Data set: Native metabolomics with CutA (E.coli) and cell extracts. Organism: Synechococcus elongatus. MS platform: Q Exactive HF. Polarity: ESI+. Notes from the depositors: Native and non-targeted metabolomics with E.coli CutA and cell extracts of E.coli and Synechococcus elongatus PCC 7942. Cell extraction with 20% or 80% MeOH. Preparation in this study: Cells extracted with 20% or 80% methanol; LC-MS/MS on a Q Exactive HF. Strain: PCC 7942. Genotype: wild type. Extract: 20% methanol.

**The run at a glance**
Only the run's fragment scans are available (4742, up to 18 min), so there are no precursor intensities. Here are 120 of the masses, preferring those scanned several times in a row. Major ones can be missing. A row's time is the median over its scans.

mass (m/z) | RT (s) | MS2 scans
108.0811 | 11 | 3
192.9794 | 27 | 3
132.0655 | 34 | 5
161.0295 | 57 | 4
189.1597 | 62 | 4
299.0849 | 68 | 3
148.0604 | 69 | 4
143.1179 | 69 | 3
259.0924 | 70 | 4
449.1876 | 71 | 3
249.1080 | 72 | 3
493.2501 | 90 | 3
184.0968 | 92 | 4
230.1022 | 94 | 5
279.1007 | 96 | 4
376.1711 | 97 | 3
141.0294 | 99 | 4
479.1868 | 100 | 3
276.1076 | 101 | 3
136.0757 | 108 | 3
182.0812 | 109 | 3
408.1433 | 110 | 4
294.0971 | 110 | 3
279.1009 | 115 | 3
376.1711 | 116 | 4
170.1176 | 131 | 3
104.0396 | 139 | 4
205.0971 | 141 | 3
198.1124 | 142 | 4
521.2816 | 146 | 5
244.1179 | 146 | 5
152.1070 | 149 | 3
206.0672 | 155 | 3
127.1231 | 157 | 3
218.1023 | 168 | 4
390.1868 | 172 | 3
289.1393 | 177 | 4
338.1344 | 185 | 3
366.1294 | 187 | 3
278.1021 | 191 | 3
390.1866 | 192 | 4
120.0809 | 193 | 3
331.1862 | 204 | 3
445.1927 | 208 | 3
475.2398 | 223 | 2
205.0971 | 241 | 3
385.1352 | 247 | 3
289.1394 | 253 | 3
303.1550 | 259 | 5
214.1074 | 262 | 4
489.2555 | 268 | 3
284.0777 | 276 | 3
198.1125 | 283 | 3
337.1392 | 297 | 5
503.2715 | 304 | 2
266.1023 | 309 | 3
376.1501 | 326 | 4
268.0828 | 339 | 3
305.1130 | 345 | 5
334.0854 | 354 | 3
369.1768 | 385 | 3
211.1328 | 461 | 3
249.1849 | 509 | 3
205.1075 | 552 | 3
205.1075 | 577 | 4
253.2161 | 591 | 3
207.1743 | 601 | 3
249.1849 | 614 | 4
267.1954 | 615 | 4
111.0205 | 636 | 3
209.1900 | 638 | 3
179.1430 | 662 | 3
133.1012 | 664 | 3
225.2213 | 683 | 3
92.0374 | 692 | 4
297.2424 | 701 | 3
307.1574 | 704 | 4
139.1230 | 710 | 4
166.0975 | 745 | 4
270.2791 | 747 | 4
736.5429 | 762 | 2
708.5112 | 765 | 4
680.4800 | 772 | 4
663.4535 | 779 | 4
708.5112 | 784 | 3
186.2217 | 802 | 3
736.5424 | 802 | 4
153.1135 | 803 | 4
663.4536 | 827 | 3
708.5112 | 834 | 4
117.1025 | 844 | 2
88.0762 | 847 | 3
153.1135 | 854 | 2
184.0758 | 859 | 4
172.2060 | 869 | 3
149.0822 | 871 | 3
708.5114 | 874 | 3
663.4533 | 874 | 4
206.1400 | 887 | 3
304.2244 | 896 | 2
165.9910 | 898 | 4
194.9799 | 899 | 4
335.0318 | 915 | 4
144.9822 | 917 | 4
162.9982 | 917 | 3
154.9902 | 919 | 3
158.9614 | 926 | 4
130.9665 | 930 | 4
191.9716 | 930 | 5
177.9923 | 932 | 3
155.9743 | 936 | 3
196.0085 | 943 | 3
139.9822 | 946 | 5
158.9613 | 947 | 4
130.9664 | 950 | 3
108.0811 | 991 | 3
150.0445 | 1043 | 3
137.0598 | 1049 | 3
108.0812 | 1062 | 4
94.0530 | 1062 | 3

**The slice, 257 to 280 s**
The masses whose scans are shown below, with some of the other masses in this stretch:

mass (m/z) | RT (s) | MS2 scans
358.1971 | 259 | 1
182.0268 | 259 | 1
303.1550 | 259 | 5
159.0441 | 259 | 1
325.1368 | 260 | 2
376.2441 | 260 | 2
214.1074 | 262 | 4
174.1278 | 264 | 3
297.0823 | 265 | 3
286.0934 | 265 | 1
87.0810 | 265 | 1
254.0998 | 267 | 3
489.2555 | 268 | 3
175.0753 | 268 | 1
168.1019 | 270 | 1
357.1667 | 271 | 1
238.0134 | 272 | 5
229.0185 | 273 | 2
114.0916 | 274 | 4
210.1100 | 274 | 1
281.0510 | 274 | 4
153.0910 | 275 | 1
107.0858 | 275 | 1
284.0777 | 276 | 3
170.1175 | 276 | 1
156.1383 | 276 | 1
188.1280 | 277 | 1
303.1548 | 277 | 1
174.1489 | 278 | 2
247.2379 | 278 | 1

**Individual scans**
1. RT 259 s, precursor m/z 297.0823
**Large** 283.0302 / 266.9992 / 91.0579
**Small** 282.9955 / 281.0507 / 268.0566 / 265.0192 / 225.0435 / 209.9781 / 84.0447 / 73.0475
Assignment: Probably not a sample metabolite as such: iron adduct ion, FeC10H25O4S+.

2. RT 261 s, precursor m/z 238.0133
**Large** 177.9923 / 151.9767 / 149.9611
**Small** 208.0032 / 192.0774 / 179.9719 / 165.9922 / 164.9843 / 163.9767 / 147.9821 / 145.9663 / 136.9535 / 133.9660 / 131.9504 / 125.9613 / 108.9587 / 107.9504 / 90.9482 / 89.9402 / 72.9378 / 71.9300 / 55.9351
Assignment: Likely inorganic or metal-containing ion.

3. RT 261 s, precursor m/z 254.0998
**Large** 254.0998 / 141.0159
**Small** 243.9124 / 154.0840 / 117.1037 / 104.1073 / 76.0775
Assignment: Best ion formula, uncertain: C10H17NNaO5+.
Fragment ions: m/z 104.1073 C5H14NO+; m/z 141.0159 C4H6NaO4+; m/z 154.0840 C6H13NNaO2+; m/z 254.0998 precursor

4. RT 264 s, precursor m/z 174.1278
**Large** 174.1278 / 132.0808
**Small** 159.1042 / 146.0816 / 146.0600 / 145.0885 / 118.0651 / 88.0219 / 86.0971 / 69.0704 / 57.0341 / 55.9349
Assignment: [M+H]+ of C12H15N, probably 2,2,4-Trimethyl-1,2-dihydroquinoline, CC1=CC(C)(C)Nc2ccccc21.
Fragment ions: m/z 69.0704 C5H9+; m/z 86.0971 C5H12N+ (C7H4 lost); m/z 118.0651 C8H8N+ (C4H8 lost); m/z 132.0808 C9H10N+ (C3H6 lost); m/z 145.0885 C10H11N+•; m/z 159.1042 C11H13N+•; m/z 174.1278 precursor
Structure candidates for C12H15N [M+H]+, most likely first: 0.74 2,2,4-Trimethyl-1,2-dihydroquinoline, CC1=CC(C)(C)Nc2ccccc21; 0.26 other

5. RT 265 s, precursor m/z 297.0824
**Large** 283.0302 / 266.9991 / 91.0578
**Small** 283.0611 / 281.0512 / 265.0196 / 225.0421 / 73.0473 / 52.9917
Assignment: Probably not a sample metabolite as such: iron adduct ion, FeC10H25O4S+.

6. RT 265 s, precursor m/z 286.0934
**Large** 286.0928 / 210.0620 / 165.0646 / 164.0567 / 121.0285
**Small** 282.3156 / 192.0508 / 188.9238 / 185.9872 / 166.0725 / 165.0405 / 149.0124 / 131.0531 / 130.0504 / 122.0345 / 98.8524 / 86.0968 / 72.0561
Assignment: Best ion formula, uncertain: C13H12N5O3+. Another ion of the same compound would help confirm this.
Fragment ions: m/z 121.0285 C7H5O2+; m/z 164.0567 C6H6N5O+; m/z 165.0646 C6H7N5O+•; m/z 166.0725 C6H8N5O+; m/z 210.0620 C7H8N5O3+ (C6H4 lost); m/z 286.0928 precursor

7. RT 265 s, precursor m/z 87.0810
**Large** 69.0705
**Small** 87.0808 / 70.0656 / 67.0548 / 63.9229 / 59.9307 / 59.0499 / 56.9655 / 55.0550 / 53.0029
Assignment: C5H11O+; most likely C5H10O as [M+H]+. No structure assigned.
Fragment ions: m/z 55.0550 C4H7+ (CH4O lost); m/z 59.0499 C3H7O+ (C2H4 lost); m/z 69.0705 C5H9+ (H2O lost); m/z 87.0808 precursor
Structure candidates for C5H10O [M+H]+, most likely first: 0.28 Pentanal, CCCCC=O; 0.06 Cyclopentanol, OC1CCCC1; 0.05 1-Penten-3-ol, C=CC(O)CC; 0.05 Tetrahydropyran, C1CCOCC1; 0.56 other

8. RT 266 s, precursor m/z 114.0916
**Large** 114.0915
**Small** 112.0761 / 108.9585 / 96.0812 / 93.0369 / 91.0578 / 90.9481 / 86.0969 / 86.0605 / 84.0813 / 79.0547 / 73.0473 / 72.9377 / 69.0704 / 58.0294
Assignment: C6H12NO+; most likely C6H11NO as [M+H]+. No structure assigned.

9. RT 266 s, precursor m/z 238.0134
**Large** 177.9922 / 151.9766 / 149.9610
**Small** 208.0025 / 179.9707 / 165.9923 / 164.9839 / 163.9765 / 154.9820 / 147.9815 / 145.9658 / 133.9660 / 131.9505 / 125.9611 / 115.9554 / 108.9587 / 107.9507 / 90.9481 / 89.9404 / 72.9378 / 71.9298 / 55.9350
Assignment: Likely inorganic or metal-containing ion.

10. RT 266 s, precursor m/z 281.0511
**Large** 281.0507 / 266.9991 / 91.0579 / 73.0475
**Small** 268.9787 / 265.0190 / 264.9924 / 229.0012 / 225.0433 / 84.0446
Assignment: Likely siloxane background ion.

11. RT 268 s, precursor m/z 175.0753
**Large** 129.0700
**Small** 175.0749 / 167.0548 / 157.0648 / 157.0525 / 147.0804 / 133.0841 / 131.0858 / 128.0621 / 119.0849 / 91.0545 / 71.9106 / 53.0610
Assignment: Composition C11H11O2+; not identified further.
Fragment ions: m/z 91.0545 C7H7+ (C4H4O2 lost); m/z 129.0700 C10H9+ (CH2O2 lost); m/z 131.0858 C10H11+ (CO2 lost); m/z 147.0804 C10H11O+ (CO lost); m/z 157.0648 C11H9O+ (H2O lost); m/z 175.0749 precursor

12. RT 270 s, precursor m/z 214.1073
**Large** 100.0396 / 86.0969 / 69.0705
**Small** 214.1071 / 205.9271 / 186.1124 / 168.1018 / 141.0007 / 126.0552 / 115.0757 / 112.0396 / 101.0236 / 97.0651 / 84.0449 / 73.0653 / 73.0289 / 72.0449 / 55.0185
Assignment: 2-(3-carboxypropanoylamino)-3-methylpentanoic acid, CCC(C)C(NC(=O)CCC(=O)O)C(=O)O or a close isomer (C10H17NO5, [M+H-H2O]+).
Fragment ions: m/z 55.0185 C3H3O+; m/z 69.0705 C5H9+; m/z 73.0653 C4H9O+; m/z 86.0969 C5H12N+; m/z 97.0651 C6H9O+; m/z 100.0396 C4H6NO2+; m/z 101.0236 C4H5O3+; m/z 126.0552 C6H8NO2+ (C4H8O2 lost); m/z 168.1018 C9H14NO2+ (CH2O2 lost); m/z 214.1071 precursor
Structure candidates for C10H17NO5 [M+H-H2O]+, most likely first: 0.43 2-(3-carboxypropanoylamino)-3-methylpentanoic acid, CCC(C)C(NC(=O)CCC(=O)O)C(=O)O; 0.06 N-succinyl-leucine, CC(C)CC(NC(=O)CCC(=O)O)C(=O)O; 0.51 other

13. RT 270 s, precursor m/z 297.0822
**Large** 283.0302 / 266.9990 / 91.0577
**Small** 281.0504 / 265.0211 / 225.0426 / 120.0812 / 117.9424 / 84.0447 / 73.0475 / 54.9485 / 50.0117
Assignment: Probably not a sample metabolite as such: iron adduct ion, FeC10H25O4S+.

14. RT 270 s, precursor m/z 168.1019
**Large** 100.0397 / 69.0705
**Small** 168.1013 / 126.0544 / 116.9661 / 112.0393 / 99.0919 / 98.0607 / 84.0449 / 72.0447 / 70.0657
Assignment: Composition C9H14NO2+; not identified further. Possibly formed in the source.
Fragment ions: m/z 69.0705 C5H9+ (C4H5NO2 lost); m/z 72.0447 C3H6NO+ (C6H8O lost); m/z 100.0397 C4H6NO2+ (C5H8 lost); m/z 112.0393 C5H6NO2+ (C4H8 lost); m/z 168.1013 precursor

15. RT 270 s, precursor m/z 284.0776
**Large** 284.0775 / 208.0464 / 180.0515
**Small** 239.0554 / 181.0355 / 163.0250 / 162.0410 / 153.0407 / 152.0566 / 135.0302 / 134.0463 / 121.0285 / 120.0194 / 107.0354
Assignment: C13H10N5O3+; most likely C13H9N5O3 as [M+H]+. No structure assigned. Likely class: Pteridines and derivatives.
Fragment ions: m/z 134.0463 C5H4N5+; m/z 135.0302 C5H3N4O+; m/z 162.0410 C6H4N5O+; m/z 180.0515 C6H6N5O2+; m/z 181.0355 C6H5N4O3+; m/z 208.0464 C7H6N5O3+ (C6H4 lost); m/z 284.0775 precursor
Structure candidates for C13H9N5O3 [M+H]+, most likely first: 0.15 Nc1nc(=O)c2nc(C(=O)c3ccc(O)cc3)cnc2[nH]1 (in silico); 0.07 Nc1nc2nc(C(=O)c3ccc(O)cc3)cnc2c(=O)[nH]1 (in silico); 0.78 other

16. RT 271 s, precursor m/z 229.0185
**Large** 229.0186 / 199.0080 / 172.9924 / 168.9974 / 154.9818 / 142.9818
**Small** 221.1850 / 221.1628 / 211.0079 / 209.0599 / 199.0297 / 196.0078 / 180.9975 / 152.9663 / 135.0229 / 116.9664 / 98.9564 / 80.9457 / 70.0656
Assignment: Neutral losses: H2O to 211.0079, CH2O to 199.0080, C2H4O2 to 168.9974. No confident formula. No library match.

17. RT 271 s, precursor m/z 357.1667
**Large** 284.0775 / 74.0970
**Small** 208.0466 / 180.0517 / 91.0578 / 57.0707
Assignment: Candidate ion formulas, none certain: C17H29N2O2S2+, score 0.80. If right, neutral C17H28N2O2S2, [M+H]+. Assuming C17H29N2O2S2+: fragments: 284.0775 C13H18NO2S2+, 208.0466 C7H14NO2S2+, 180.0517 C6H14NOS2+, 91.0578 C4H11S+, 74.0970 C4H12N+, 57.0707 C4H9+. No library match.

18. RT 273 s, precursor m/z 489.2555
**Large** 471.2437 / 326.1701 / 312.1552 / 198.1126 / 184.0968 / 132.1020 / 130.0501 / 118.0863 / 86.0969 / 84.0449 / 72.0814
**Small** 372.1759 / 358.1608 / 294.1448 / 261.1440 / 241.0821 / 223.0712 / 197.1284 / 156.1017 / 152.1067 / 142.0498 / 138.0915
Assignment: C21H37N4O9+; most likely C21H36N4O9 as [M+H]+. No structure assigned. Likely class: Carboxylic acids and derivatives.
Fragment ions: m/z 72.0814 C4H10N+; m/z 84.0449 C4H6NO+; m/z 86.0969 C5H12N+; m/z 118.0863 C5H12NO2+; m/z 130.0501 C5H8NO3+; m/z 132.1020 C6H14NO2+; m/z 138.0915 C8H12NO+; m/z 142.0498 C6H8NO3+; m/z 152.1067 C9H14NO+; m/z 156.1017 C8H14NO2+; m/z 184.0968 C9H14NO3+; m/z 197.1284 C10H17N2O2+; m/z 198.1126 C10H16NO3+; m/z 223.0712 C10H11N2O4+; m/z 241.0821 C10H13N2O5+; m/z 261.1440 C11H21N2O5+; m/z 294.1448 C14H20N3O4+; m/z 312.1552 C14H22N3O5+; m/z 358.1608 C15H24N3O7+

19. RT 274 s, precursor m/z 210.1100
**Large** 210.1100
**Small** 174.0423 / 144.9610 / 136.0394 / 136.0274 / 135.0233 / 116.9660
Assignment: Composition C9H17NNaO3+; not identified further. Another ion of the same compound would help confirm this.

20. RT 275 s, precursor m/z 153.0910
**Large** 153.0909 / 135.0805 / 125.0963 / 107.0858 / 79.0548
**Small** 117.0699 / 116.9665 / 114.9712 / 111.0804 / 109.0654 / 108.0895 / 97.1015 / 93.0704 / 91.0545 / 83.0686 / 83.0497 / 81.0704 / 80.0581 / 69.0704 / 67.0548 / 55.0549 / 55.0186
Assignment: Composition C9H13O2+; not identified further.
Fragment ions: m/z 55.0186 C3H3O+ (C6H10O lost); m/z 55.0549 C4H7+ (C5H6O2 lost); m/z 67.0548 C5H7+ (C4H6O2 lost); m/z 69.0704 C5H9+ (C4H4O2 lost); m/z 79.0548 C6H7+ (C3H6O2 lost); m/z 81.0704 C6H9+ (C3H4O2 lost); m/z 83.0497 C5H7O+ (C4H6O lost); m/z 91.0545 C7H7+ (C2H6O2 lost); m/z 93.0704 C7H9+ (C2H4O2 lost); m/z 97.1015 C7H13+ (C2O2 lost); m/z 107.0858 C8H11+ (CH2O2 lost); m/z 109.0654 C7H9O+ (C2H4O lost); m/z 111.0804 C7H11O+ (C2H2O lost); m/z 117.0699 C9H9+ (2 H2O lost); m/z 125.0963 C8H13O+ (CO lost); m/z 135.0805 C9H11O+ (H2O lost); m/z 153.0909 precursor

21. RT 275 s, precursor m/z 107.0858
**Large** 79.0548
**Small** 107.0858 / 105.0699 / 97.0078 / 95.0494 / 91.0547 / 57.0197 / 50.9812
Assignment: Composition C8H11+; not identified further.
Fragment ions: m/z 79.0548 C6H7+ (C2H4 lost); m/z 91.0547 C7H7+ (CH4 lost); m/z 107.0858 precursor

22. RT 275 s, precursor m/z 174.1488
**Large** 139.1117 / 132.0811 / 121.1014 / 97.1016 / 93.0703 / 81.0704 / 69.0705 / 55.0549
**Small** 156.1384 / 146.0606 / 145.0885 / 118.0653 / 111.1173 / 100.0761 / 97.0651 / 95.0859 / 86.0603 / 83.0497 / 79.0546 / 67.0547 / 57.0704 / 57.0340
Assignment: C9H20NO2+; most likely C9H16O2 as [M+NH4]+. No structure assigned.
Fragment ions: m/z 55.0549 C4H7+; m/z 57.0340 C3H5O+; m/z 57.0704 C4H9+; m/z 67.0547 C5H7+; m/z 69.0705 C5H9+; m/z 79.0546 C6H7+; m/z 81.0704 C6H9+; m/z 83.0497 C5H7O+; m/z 93.0703 C7H9+; m/z 95.0859 C7H11+; m/z 97.0651 C6H9O+; m/z 97.1016 C7H13+ (C2H7NO2 lost); m/z 111.1173 C8H15+ (CH5NO2 lost); m/z 121.1014 C9H13+ (2 H2O + NH3 lost); m/z 139.1117 C9H15O+ (H2O + NH3 lost); m/z 156.1384 C9H18NO+ (H2O lost)

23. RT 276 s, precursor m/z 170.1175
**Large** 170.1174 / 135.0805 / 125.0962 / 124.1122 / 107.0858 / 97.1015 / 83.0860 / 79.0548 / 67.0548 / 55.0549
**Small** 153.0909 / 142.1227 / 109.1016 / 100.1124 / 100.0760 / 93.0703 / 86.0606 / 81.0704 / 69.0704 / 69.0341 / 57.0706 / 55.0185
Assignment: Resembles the [M+H-H2O]+ spectrum of Azelaic acid (O=C(O)CCCCCCCC(=O)O, m/z 171.1016); the precursor differs by +HN -O. That gives C9H16NO2+. The scaffold is a hypothesis.
Fragment ions: m/z 55.0185 C3H3O+; m/z 55.0549 C4H7+; m/z 67.0548 C5H7+; m/z 69.0341 C4H5O+; m/z 69.0704 C5H9+; m/z 79.0548 C6H7+ (C3H9NO2 lost); m/z 81.0704 C6H9+ (C3H7NO2 lost); m/z 83.0860 C6H11+ (C3H5NO2 lost); m/z 86.0606 C4H8NO+ (C5H8O lost); m/z 93.0703 C7H9+ (C2H7NO2 lost); m/z 97.1015 C7H13+ (C2H3NO2 lost); m/z 100.1124 C6H14N+ (C3H2O2 lost); m/z 107.0858 C8H11+ (CH5NO2 lost); m/z 124.1122 C8H14N+ (CH2O2 lost); m/z 125.0962 C8H13O+ (CH3NO lost); m/z 135.0805 C9H11O+ (H2O + NH3 lost); m/z 170.1174 precursor

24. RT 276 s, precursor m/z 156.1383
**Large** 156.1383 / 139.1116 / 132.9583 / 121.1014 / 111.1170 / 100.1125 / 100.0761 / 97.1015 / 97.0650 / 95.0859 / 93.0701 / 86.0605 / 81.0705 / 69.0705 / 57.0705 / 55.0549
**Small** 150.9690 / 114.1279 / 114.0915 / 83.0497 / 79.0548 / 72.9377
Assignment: Composition C9H18NO+; not identified further.
Fragment ions: m/z 55.0549 C4H7+; m/z 57.0705 C4H9+ (C5H9NO lost); m/z 69.0705 C5H9+ (C4H9NO lost); m/z 79.0548 C6H7+; m/z 81.0705 C6H9+ (C3H9NO lost); m/z 83.0497 C5H7O+ (C4H11N lost); m/z 86.0605 C4H8NO+ (C5H10 lost); m/z 93.0701 C7H9+; m/z 95.0859 C7H11+ (C2H7NO lost); m/z 97.0650 C6H9O+ (C3H9N lost); m/z 97.1015 C7H13+ (C2H5NO lost); m/z 100.0761 C5H10NO+ (C4H8 lost); m/z 100.1125 C6H14N+ (C3H4O lost); m/z 111.1170 C8H15+ (CH3NO lost); m/z 114.0915 C6H12NO+ (C3H6 lost); m/z 114.1279 C7H16N+ (C2H2O lost); m/z 121.1014 C9H13+ (H2O + NH3 lost); m/z 139.1116 C9H15O+ (NH3 lost); m/z 156.1383 precursor

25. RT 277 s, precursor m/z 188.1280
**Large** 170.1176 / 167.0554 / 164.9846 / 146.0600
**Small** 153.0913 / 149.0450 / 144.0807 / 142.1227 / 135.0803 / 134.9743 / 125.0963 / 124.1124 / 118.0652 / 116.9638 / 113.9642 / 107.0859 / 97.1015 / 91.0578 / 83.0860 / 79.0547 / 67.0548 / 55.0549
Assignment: Composition C9H18NO3+; not identified further. Much of the strong signal is not assigned to this ion.

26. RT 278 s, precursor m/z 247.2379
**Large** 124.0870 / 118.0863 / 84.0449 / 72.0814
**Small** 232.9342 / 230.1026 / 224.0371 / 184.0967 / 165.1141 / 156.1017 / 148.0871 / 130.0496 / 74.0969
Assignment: Fragments with one fitting formula: 118.0863 C5H12NO2+, 74.0969 C4H12N+. No confident formula. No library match.

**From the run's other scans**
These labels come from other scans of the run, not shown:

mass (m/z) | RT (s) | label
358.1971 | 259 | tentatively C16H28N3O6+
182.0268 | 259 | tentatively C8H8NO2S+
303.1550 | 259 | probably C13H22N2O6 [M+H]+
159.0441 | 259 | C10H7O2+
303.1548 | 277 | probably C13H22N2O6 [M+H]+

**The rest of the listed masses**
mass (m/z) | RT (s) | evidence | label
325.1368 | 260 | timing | probably [M+Na]+ of the molecule that gives 303.1550 (C13H22N2O6)
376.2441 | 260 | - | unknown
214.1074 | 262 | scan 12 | 2-(3-carboxypropanoylamino)-3-methylpentanoic acid or an isomer, C10H17NO5 [M+H-H2O]+
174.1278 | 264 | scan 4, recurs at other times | likely 2,2,4-Trimethyl-1,2-dihydroquinoline, C12H15N [M+H]+, usually a lab contaminant (perhaps background, or a peak's tail)
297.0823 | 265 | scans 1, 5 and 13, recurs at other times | probably an iron adduct ion (perhaps background, or a peak's tail)
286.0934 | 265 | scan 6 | tentatively C13H12N5O3+
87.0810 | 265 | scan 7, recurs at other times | probably C5H10O [M+H]+ (perhaps background, or a peak's tail)
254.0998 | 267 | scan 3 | tentatively C10H17NNaO5+
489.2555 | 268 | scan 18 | probably C21H36N4O9 [M+H]+
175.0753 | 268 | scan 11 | C11H11O2+
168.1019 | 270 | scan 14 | C9H14NO2+
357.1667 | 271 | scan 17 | unknown
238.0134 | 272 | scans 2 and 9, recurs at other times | probably an inorganic or metal-containing ion (perhaps background, or a peak's tail)
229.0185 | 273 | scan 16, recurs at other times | unknown (perhaps background, or a peak's tail)
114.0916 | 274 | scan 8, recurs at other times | probably C6H11NO [M+H]+ (perhaps background, or a peak's tail)
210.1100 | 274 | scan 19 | probably C9H17NNaO3+
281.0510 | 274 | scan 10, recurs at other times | probably a siloxane background ion (perhaps background, or a peak's tail)
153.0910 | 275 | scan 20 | C9H13O2+
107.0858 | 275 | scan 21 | C8H11+
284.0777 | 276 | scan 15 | probably C13H9N5O3 [M+H]+
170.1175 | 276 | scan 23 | C9H16NO2+
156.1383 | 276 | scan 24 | C9H18NO+
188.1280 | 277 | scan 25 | probably C9H18NO3+ (the spectrum may be mixed)
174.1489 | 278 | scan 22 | probably C9H16O2 [M+NH4]+
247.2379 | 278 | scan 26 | unknown

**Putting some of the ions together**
- At 259 s, 2 masses probably come from one molecule, C13H22N2O6: 303.1550 [M+H]+ and 325.1368 [M+Na]+.